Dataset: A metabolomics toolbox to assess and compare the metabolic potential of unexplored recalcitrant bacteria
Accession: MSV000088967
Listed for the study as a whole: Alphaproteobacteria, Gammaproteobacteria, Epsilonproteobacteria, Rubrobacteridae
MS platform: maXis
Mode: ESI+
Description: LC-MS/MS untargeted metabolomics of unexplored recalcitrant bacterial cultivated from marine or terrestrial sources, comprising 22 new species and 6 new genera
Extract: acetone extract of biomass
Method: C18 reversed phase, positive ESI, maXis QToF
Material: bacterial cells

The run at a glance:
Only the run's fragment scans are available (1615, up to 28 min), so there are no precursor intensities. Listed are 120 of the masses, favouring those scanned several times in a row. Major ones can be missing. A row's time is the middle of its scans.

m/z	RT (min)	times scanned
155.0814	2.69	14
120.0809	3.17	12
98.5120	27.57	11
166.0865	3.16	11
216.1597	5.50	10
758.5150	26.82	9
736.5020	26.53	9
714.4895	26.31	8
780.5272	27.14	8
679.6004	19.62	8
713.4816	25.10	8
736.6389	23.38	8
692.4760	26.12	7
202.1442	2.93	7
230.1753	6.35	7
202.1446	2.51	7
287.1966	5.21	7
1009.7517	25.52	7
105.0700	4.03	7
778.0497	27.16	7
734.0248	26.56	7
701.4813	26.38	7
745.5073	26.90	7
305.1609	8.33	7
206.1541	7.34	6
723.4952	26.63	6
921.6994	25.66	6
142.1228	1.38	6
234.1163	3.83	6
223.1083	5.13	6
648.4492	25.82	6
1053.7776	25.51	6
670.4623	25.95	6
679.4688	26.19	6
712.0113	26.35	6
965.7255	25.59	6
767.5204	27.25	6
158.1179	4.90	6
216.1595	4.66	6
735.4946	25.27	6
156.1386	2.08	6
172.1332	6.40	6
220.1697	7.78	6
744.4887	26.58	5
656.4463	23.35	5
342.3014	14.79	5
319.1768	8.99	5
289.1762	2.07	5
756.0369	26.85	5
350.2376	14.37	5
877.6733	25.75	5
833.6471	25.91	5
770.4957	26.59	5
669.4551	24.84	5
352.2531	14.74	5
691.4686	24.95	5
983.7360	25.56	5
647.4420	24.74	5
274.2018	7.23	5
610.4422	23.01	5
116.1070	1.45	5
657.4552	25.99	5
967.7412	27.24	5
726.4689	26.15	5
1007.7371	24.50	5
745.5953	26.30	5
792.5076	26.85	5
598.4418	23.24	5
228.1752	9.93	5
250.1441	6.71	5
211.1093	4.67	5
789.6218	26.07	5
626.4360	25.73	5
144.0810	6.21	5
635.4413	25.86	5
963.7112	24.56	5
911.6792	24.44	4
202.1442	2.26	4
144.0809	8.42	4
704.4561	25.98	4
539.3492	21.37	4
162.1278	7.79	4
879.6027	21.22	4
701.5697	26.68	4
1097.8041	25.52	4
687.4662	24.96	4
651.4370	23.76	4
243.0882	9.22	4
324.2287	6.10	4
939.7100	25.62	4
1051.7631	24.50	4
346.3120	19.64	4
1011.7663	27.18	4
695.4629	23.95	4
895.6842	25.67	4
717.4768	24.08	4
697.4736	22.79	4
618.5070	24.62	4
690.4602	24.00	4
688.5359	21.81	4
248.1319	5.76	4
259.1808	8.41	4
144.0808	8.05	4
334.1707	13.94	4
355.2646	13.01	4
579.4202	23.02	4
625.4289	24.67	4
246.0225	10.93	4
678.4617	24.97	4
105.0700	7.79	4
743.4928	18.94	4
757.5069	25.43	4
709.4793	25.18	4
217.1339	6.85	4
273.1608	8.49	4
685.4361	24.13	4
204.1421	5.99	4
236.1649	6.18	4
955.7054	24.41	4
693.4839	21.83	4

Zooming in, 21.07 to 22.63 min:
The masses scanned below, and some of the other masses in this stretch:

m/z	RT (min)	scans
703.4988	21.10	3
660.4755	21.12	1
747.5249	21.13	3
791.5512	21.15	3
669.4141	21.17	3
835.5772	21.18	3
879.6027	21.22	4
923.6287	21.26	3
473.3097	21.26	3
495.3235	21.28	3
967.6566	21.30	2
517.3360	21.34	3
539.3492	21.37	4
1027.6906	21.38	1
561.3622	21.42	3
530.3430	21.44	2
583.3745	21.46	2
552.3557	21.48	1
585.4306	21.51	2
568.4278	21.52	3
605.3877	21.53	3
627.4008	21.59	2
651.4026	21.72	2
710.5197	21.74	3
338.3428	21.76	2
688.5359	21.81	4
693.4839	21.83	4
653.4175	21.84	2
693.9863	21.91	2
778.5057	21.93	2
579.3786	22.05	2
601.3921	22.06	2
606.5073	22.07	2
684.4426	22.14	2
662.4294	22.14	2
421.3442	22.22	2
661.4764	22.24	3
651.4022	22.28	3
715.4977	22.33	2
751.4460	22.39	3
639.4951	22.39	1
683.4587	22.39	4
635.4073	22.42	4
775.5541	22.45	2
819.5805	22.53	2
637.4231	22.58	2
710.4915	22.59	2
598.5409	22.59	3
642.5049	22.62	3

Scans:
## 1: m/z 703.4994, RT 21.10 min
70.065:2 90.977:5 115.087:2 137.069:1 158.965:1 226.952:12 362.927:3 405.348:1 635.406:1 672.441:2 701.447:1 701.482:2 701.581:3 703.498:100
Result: By mass alone: 115.087 C5H11N2O+, 70.065 C4H8N+. Possible markers: 70.065 (proline immonium).

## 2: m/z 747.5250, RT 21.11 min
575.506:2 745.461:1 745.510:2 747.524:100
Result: Best ion formula, uncertain: C38H76NaO12+. This ion alone may not settle the call.

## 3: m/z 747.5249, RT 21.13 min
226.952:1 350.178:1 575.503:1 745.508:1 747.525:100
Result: Best ion formula, uncertain: C38H76NaO12+. This ion alone may not settle the call.

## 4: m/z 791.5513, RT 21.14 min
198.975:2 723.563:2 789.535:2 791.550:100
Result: Best ion formula, uncertain: C40H80NaO13+. This ion alone may not settle the call.

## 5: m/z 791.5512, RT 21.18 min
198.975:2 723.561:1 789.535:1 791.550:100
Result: Best ion formula, uncertain: C40H80NaO13+. This ion alone may not settle the call.

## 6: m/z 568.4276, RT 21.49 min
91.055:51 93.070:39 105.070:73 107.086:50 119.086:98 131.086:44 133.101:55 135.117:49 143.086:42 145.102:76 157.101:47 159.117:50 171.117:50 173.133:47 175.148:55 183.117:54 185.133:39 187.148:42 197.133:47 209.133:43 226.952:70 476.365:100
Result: By mass alone: 173.133 C13H17+, 171.117 C13H15+, 159.117 C12H15+, 157.101 C12H13+, 145.102 C11H13+, 143.086 C11H11+, 135.117 C10H15+, 133.101 C10H13+, 131.086 C10H11+, 119.086 C9H11+, 107.086 C8H11+, 105.070 C8H9+, 93.070 C7H9+, 91.055 C7H7+. Possible markers: 91.055 (benzyl or tropylium).

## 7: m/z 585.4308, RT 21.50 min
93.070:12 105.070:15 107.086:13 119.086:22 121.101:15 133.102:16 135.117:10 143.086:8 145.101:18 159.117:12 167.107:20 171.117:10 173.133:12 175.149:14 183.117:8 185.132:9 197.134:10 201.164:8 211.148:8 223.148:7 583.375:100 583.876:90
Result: Likely formula C40H56O3 ([M+H]+, ion C40H57O3+). Estimated probability 0.95. Likely class: Prenol lipids.
Ranked candidates for C40H56O3 [M+H]+:
23% Antheraxanthin, CC(C=CC=C(C)C=CC1=C(C)CC(O)CC1(C)C)=CC=CC=C(C)C=CC=C(C)C=CC12OC1(C)CC(O)CC2(C)C
7% Flavoxanthin, CC(C=CC=C(C)C=CC1C(C)=CC(O)CC1(C)C)=CC=CC=C(C)C=CC=C(C)C1C=C2C(C)(C)CC(O)CC2(C)O1
4% CC(C#CC1=C(C)CC(O)CC1(C)C)=CC=CC(C)=CC=CC=C(C)C=CC=C(C)C=CC1C(C)(C)CC(O)CC1(C)O
66% other
Peak assignments:
m/z 93.070 C7H9+
m/z 105.070 C8H9+
m/z 107.086 C8H11+
m/z 119.086 C9H11+
m/z 121.101 C9H13+
m/z 133.102 C10H13+
m/z 135.117 C10H15+
m/z 143.086 C11H11+
m/z 145.101 C11H13+
m/z 159.117 C12H15+
m/z 167.107 C10H15O2+
m/z 171.117 C13H15+
m/z 173.133 C13H17+
m/z 175.149 C13H19+
m/z 183.117 C14H15+
m/z 185.132 C14H17+
m/z 197.134 C15H17+
m/z 201.164 C15H21+
m/z 211.148 C16H19+
m/z 223.148 C17H19+

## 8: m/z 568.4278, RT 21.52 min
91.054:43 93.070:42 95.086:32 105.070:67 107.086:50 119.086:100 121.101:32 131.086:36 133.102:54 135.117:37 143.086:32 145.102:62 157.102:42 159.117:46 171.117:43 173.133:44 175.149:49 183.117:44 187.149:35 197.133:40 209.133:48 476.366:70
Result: By mass alone: 173.133 C13H17+, 171.117 C13H15+, 159.117 C12H15+, 157.102 C12H13+, 145.102 C11H13+, 143.086 C11H11+, 135.117 C10H15+, 133.102 C10H13+, 131.086 C10H11+, 121.101 C9H13+, 119.086 C9H11+, 107.086 C8H11+, 105.070 C8H9+, 95.086 C7H11+, 93.070 C7H9+, 91.054 C7H7+. Possible markers: 91.054 (benzyl or tropylium).

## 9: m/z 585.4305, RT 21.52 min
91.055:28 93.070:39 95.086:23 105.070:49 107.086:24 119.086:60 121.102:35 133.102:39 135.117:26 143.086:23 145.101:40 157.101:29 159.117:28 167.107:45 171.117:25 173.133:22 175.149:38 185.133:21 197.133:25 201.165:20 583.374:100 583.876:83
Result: Likely formula C40H56O3 ([M+H]+, ion C40H57O3+). Estimated probability 0.95. Likely class: Prenol lipids.
Ranked candidates for C40H56O3 [M+H]+:
23% Antheraxanthin, CC(C=CC=C(C)C=CC1=C(C)CC(O)CC1(C)C)=CC=CC=C(C)C=CC=C(C)C=CC12OC1(C)CC(O)CC2(C)C
7% Flavoxanthin, CC(C=CC=C(C)C=CC1C(C)=CC(O)CC1(C)C)=CC=CC=C(C)C=CC=C(C)C1C=C2C(C)(C)CC(O)CC2(C)O1
4% CC(C#CC1=C(C)CC(O)CC1(C)C)=CC=CC(C)=CC=CC=C(C)C=CC=C(C)C=CC1C(C)(C)CC(O)CC1(C)O
66% other
Peak assignments:
m/z 91.055 C7H7+
m/z 93.070 C7H9+
m/z 95.086 C7H11+
m/z 105.070 C8H9+
m/z 107.086 C8H11+
m/z 119.086 C9H11+
m/z 121.102 C9H13+
m/z 133.102 C10H13+
m/z 135.117 C10H15+
m/z 143.086 C11H11+
m/z 145.101 C11H13+
m/z 157.101 C12H13+
m/z 159.117 C12H15+
m/z 167.107 C10H15O2+
m/z 171.117 C13H15+
m/z 173.133 C13H17+
m/z 175.149 C13H19+
m/z 185.133 C14H17+
m/z 197.133 C15H17+
m/z 201.165 C15H21+

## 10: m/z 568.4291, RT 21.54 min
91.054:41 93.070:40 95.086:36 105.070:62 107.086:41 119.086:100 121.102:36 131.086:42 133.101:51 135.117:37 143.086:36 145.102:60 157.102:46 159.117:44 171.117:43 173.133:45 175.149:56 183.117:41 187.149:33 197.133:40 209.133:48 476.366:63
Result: By mass alone: 173.133 C13H17+, 171.117 C13H15+, 159.117 C12H15+, 157.102 C12H13+, 145.102 C11H13+, 143.086 C11H11+, 135.117 C10H15+, 133.101 C10H13+, 131.086 C10H11+, 121.102 C9H13+, 119.086 C9H11+, 107.086 C8H11+, 105.070 C8H9+, 95.086 C7H11+, 93.070 C7H9+, 91.054 C7H7+. Possible markers: 91.054 (benzyl or tropylium).

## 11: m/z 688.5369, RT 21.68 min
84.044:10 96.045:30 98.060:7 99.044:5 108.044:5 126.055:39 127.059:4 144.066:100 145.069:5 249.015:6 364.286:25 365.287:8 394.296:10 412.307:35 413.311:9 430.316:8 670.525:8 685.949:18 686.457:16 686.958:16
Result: Ranked ion formulas (unconfirmed): C38H74NO9+ 0.82. The first would be C38H73NO9 as [M+H]+. If C38H74NO9+: assigned product ions: 670.525 C38H72NO8+, 430.316 C23H44NO6+, 412.307 C23H42NO5+, 364.286 C22H38NO3+, 144.066 C6H10NO3+, 126.055 C6H8NO2+, 108.044 C6H6NO+, 99.044 C5H7O2+, 98.060 C5H8NO+, 96.045 C5H6NO+, 84.044 C4H6NO+.

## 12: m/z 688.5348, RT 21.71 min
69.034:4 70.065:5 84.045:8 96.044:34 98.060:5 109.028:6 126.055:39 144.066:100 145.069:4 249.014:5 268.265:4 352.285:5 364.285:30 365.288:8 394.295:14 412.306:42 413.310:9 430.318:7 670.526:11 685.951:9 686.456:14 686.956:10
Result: Ranked ion formulas (unconfirmed): C38H74NO9+ 0.77. The first would be C38H73NO9 as [M+H]+. If C38H74NO9+: peaks explained: 670.526 C38H72NO8+, 430.318 C23H44NO6+, 412.306 C23H42NO5+, 364.285 C22H38NO3+, 352.285 C21H38NO3+, 268.265 C17H34NO+, 144.066 C6H10NO3+, 126.055 C6H8NO2+, 109.028 C6H5O2+, 98.060 C5H8NO+, 96.044 C5H6NO+, 84.045 C4H6NO+, 70.065 C4H8N+. Losses from the precursor: H2O to 670.526.

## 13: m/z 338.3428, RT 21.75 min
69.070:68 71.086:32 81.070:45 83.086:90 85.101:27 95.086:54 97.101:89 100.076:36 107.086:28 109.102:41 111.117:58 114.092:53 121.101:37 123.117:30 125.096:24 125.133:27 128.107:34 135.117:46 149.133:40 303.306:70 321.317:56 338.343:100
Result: FA 22:1 amide, C22H43NO, [M+H]+ (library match).
Peak assignments:
m/z 69.070 C5H9+
m/z 71.086 C5H11+
m/z 81.070 C6H9+
m/z 83.086 C6H11+
m/z 85.101 C6H13+
m/z 95.086 C7H11+
m/z 97.101 C7H13+
m/z 100.076 C5H10NO+
m/z 107.086 C8H11+
m/z 109.102 C8H13+
m/z 111.117 C8H15+
m/z 114.092 C6H12NO+
m/z 121.101 C9H13+
m/z 123.117 C9H15+
m/z 125.096 C8H13O+
m/z 125.133 C9H17+
m/z 128.107 C7H14NO+
m/z 135.117 C10H15+
m/z 149.133 C11H17+
m/z 303.306 C22H39+ loss of H2O + NH3
m/z 321.317 C22H41O+ loss of NH3
m/z 338.343 precursor

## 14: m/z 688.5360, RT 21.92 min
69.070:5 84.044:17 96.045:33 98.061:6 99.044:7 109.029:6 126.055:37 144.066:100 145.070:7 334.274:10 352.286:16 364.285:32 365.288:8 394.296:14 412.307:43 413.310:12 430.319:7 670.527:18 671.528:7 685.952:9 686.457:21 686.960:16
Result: Ranked ion formulas (unconfirmed): C38H74NO9+ 0.71. The first would be C38H73NO9 as [M+H]+. If C38H74NO9+: assigned ions: 670.527 C38H72NO8+, 430.319 C23H44NO6+, 412.307 C23H42NO5+, 364.285 C22H38NO3+, 352.286 C21H38NO3+, 334.274 C21H36NO2+, 144.066 C6H10NO3+, 126.055 C6H8NO2+, 109.029 C6H5O2+, 99.044 C5H7O2+, 98.061 C5H8NO+, 96.045 C5H6NO+, 84.044 C4H6NO+, 69.070 C5H9+. Losses from the precursor: H2O to 670.527.

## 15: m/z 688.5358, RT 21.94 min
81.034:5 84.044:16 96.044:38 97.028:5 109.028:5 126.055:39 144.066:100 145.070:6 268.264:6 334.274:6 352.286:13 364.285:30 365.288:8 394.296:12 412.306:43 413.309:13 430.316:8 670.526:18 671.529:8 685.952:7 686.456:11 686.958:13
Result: Ranked ion formulas (unconfirmed): C38H74NO9+ 0.86. The first would be C38H73NO9 as [M+H]+. If C38H74NO9+: fragments: 670.526 C38H72NO8+, 430.316 C23H44NO6+, 412.306 C23H42NO5+, 364.285 C22H38NO3+, 352.286 C21H38NO3+, 334.274 C21H36NO2+, 268.264 C17H34NO+, 144.066 C6H10NO3+, 126.055 C6H8NO2+, 109.028 C6H5O2+, 97.028 C5H5O2+, 96.044 C5H6NO+, 84.044 C4H6NO+, 81.034 C5H5O+. Losses from the precursor: H2O to 670.526.

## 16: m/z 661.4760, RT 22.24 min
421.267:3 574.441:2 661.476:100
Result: Best ion formula, uncertain: C36H66N2NaO7+. Estimated probability 0.68. Likely class: Carboxylic acids and derivatives.
Ranked candidates for C36H66N2O7 [M+Na]+:
35% CC(C)CCCCCCCC=CCCC(=O)OC(CCCCCCCCCCC(C)C)CC(=O)NCC(=O)NC(CO)C(=O)O
65% other
Peak assignments:
m/z 574.441 C33H61NNaO5+ loss of C3H5NO2
m/z 661.476 precursor

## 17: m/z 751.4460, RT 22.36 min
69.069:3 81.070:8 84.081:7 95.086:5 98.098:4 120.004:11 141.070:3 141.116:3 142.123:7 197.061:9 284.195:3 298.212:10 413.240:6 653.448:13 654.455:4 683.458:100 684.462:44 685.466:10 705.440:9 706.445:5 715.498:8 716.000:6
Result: By mass alone: 84.081 C5H10N+, 81.070 C6H9+.

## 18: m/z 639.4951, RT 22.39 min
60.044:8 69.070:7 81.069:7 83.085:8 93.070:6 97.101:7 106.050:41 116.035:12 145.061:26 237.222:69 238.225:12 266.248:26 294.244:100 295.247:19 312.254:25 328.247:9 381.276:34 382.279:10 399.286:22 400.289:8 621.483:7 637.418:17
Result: Likely formula C36H66N2O7 ([M+H]+, ion C36H67N2O7+). Estimated probability 0.95.
Ranked candidates for C36H66N2O7 [M+H]+:
27% CC(C)CCCCCCCC=CCCC(=O)OC(CCCCCCCCCCC(C)C)CC(=O)NCC(=O)NC(CO)C(=O)O
15% CCCCCC=CCCCCCCCC(=O)OC(CCCCCCCC)CCCCCCC(=O)NCC(=O)NC(CO)C(=O)O
4% CCCCCC=CCCCCCCCC(=O)OC(CCCCCCC)CCCCCCCC(=O)NCC(=O)NC(CO)C(=O)O (in silico)
54% other
Peak assignments:
m/z 60.044 C2H6NO+
m/z 69.070 C5H9+
m/z 81.069 C6H9+
m/z 83.085 C6H11+
m/z 93.070 C7H9+
m/z 97.101 C7H13+
m/z 106.050 C3H8NO3+
m/z 116.035 C4H6NO3+
m/z 145.061 C5H9N2O3+
m/z 237.222 C16H29O+
m/z 266.248 C17H32NO+
m/z 294.244 C18H32NO2+
m/z 312.254 C18H34NO3+
m/z 328.247 C18H34NO4+
m/z 381.276 C21H37N2O4+
m/z 399.286 C21H39N2O5+
m/z 621.483 C36H65N2O6+ loss of H2O

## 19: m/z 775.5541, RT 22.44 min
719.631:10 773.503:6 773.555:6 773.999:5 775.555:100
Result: Best ion formula, uncertain: C40H80NaO12+. This ion alone may not settle the call.

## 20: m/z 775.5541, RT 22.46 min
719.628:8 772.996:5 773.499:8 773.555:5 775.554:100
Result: Best ion formula, uncertain: C40H80NaO12+. This ion alone may not settle the call.

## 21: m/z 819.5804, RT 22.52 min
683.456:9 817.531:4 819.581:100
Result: Best ion formula, uncertain: C42H84NaO13+. This ion alone may not settle the call. Estimated probability 0.68.
Peak assignments:
m/z 683.456 C34H67O13+
m/z 819.581 precursor

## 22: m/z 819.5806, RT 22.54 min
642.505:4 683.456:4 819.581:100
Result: Best ion formula, uncertain: C42H84NaO13+. This ion alone may not settle the call. Estimated probability 0.72.
Peak assignments:
m/z 683.456 C34H67O13+
m/z 819.581 precursor

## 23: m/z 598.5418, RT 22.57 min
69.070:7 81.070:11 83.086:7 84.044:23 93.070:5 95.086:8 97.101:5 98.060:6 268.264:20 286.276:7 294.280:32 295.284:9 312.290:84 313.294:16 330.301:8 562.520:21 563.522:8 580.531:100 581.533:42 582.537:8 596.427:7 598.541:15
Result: Likely formula C36H71NO5 ([M+H]+, ion C36H72NO5+). Estimated probability 0.79.
Peak assignments:
m/z 69.070 C5H9+
m/z 81.070 C6H9+
m/z 83.086 C6H11+
m/z 84.044 C4H6NO+
m/z 93.070 C7H9+
m/z 95.086 C7H11+
m/z 97.101 C7H13+
m/z 98.060 C5H8NO+
m/z 268.264 C17H34NO+
m/z 286.276 C17H36NO2+
m/z 294.280 C19H36NO+
m/z 312.290 C19H38NO2+
m/z 330.301 C19H40NO3+
m/z 562.520 C36H68NO3+ loss of 2 H2O
m/z 580.531 C36H70NO4+ loss of H2O
m/z 598.541 precursor

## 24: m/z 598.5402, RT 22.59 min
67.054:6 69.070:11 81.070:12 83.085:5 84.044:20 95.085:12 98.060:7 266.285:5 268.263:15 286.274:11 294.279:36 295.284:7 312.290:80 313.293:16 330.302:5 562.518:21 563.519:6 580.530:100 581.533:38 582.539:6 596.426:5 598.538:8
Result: Likely formula C36H71NO5 ([M+H]+, ion C36H72NO5+). Estimated probability 0.78.
Peak assignments:
m/z 67.054 C5H7+
m/z 69.070 C5H9+
m/z 81.070 C6H9+
m/z 83.085 C6H11+
m/z 84.044 C4H6NO+
m/z 95.085 C7H11+
m/z 98.060 C5H8NO+
m/z 266.285 C18H36N+
m/z 268.263 C17H34NO+
m/z 286.274 C17H36NO2+
m/z 294.279 C19H36NO+
m/z 312.290 C19H38NO2+
m/z 330.302 C19H40NO3+
m/z 562.518 C36H68NO3+ loss of 2 H2O
m/z 580.530 C36H70NO4+ loss of H2O
m/z 598.538 precursor

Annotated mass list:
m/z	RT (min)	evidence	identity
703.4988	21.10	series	likely a PEG-type polymer or detergent, one of a series with steps of C2H4O
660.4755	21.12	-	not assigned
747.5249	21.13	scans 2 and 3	tentatively C38H76NaO12+, in a PEG-type series, so probably a contaminant
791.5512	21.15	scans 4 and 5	tentatively C40H80NaO13+, in a PEG-type series, so probably a contaminant
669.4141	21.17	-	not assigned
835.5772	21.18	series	likely a PEG-type polymer or detergent, one of a series with steps of C2H4O
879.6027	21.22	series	likely a PEG-type polymer or detergent, one of a series with steps of C2H4O
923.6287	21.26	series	likely a PEG-type polymer or detergent, one of a series with steps of C2H4O
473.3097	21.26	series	likely a PEG-type polymer or detergent, one of a series with steps of C2H4O
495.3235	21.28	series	likely a PEG-type polymer or detergent, one of a series with steps of C2H4O
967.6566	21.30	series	likely a PEG-type polymer or detergent, one of a series with steps of C2H4O
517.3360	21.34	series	likely a PEG-type polymer or detergent, one of a series with steps of C2H4O
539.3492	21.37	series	likely a PEG-type polymer or detergent, one of a series with steps of C2H4O
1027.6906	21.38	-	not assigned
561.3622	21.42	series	likely a PEG-type polymer or detergent, one of a series with steps of C2H4O
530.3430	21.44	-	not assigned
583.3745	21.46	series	likely a PEG-type polymer or detergent, one of a series with steps of C2H4O
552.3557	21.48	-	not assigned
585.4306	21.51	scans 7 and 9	probably C40H56O3 [M+H]+
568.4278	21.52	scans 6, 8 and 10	not assigned
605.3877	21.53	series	likely a PEG-type polymer or detergent, one of a series with steps of C2H4O
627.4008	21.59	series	likely a PEG-type polymer or detergent, one of a series with steps of C2H4O
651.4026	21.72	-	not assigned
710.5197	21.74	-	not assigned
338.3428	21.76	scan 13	putatively FA 22:1 amide, C22H43NO [M+H]+, usually a lab contaminant
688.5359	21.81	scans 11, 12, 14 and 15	not assigned
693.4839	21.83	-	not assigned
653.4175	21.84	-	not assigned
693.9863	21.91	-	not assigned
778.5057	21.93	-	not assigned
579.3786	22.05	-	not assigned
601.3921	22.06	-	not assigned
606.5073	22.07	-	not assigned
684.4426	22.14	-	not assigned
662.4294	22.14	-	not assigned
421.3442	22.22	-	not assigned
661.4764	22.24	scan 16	tentatively C36H66N2NaO7+
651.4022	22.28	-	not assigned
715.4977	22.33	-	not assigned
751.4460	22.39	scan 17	not assigned
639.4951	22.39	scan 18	probably C36H66N2O7 [M+H]+
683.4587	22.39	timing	probably [M+2Na-H]+ of the molecule that gives 639.4951 (C36H66N2O7)
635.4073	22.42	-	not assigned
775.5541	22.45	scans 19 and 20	tentatively C40H80NaO12+
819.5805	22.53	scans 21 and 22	tentatively C42H84NaO13+
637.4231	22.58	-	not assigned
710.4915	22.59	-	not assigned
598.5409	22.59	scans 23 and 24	probably C36H71NO5 [M+H]+
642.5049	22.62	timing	probably [M+2Na-H]+ of the molecule that gives 598.5409 (C36H71NO5)

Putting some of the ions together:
- At 22.39 min, 2 masses probably come from one molecule, C36H66N2O7: 639.4951 [M+H]+ and 683.4587 [M+2Na-H]+.
- At 22.59 min, 2 masses probably come from one molecule, C36H71NO5: 598.5409 [M+H]+ and 642.5049 [M+2Na-H]+.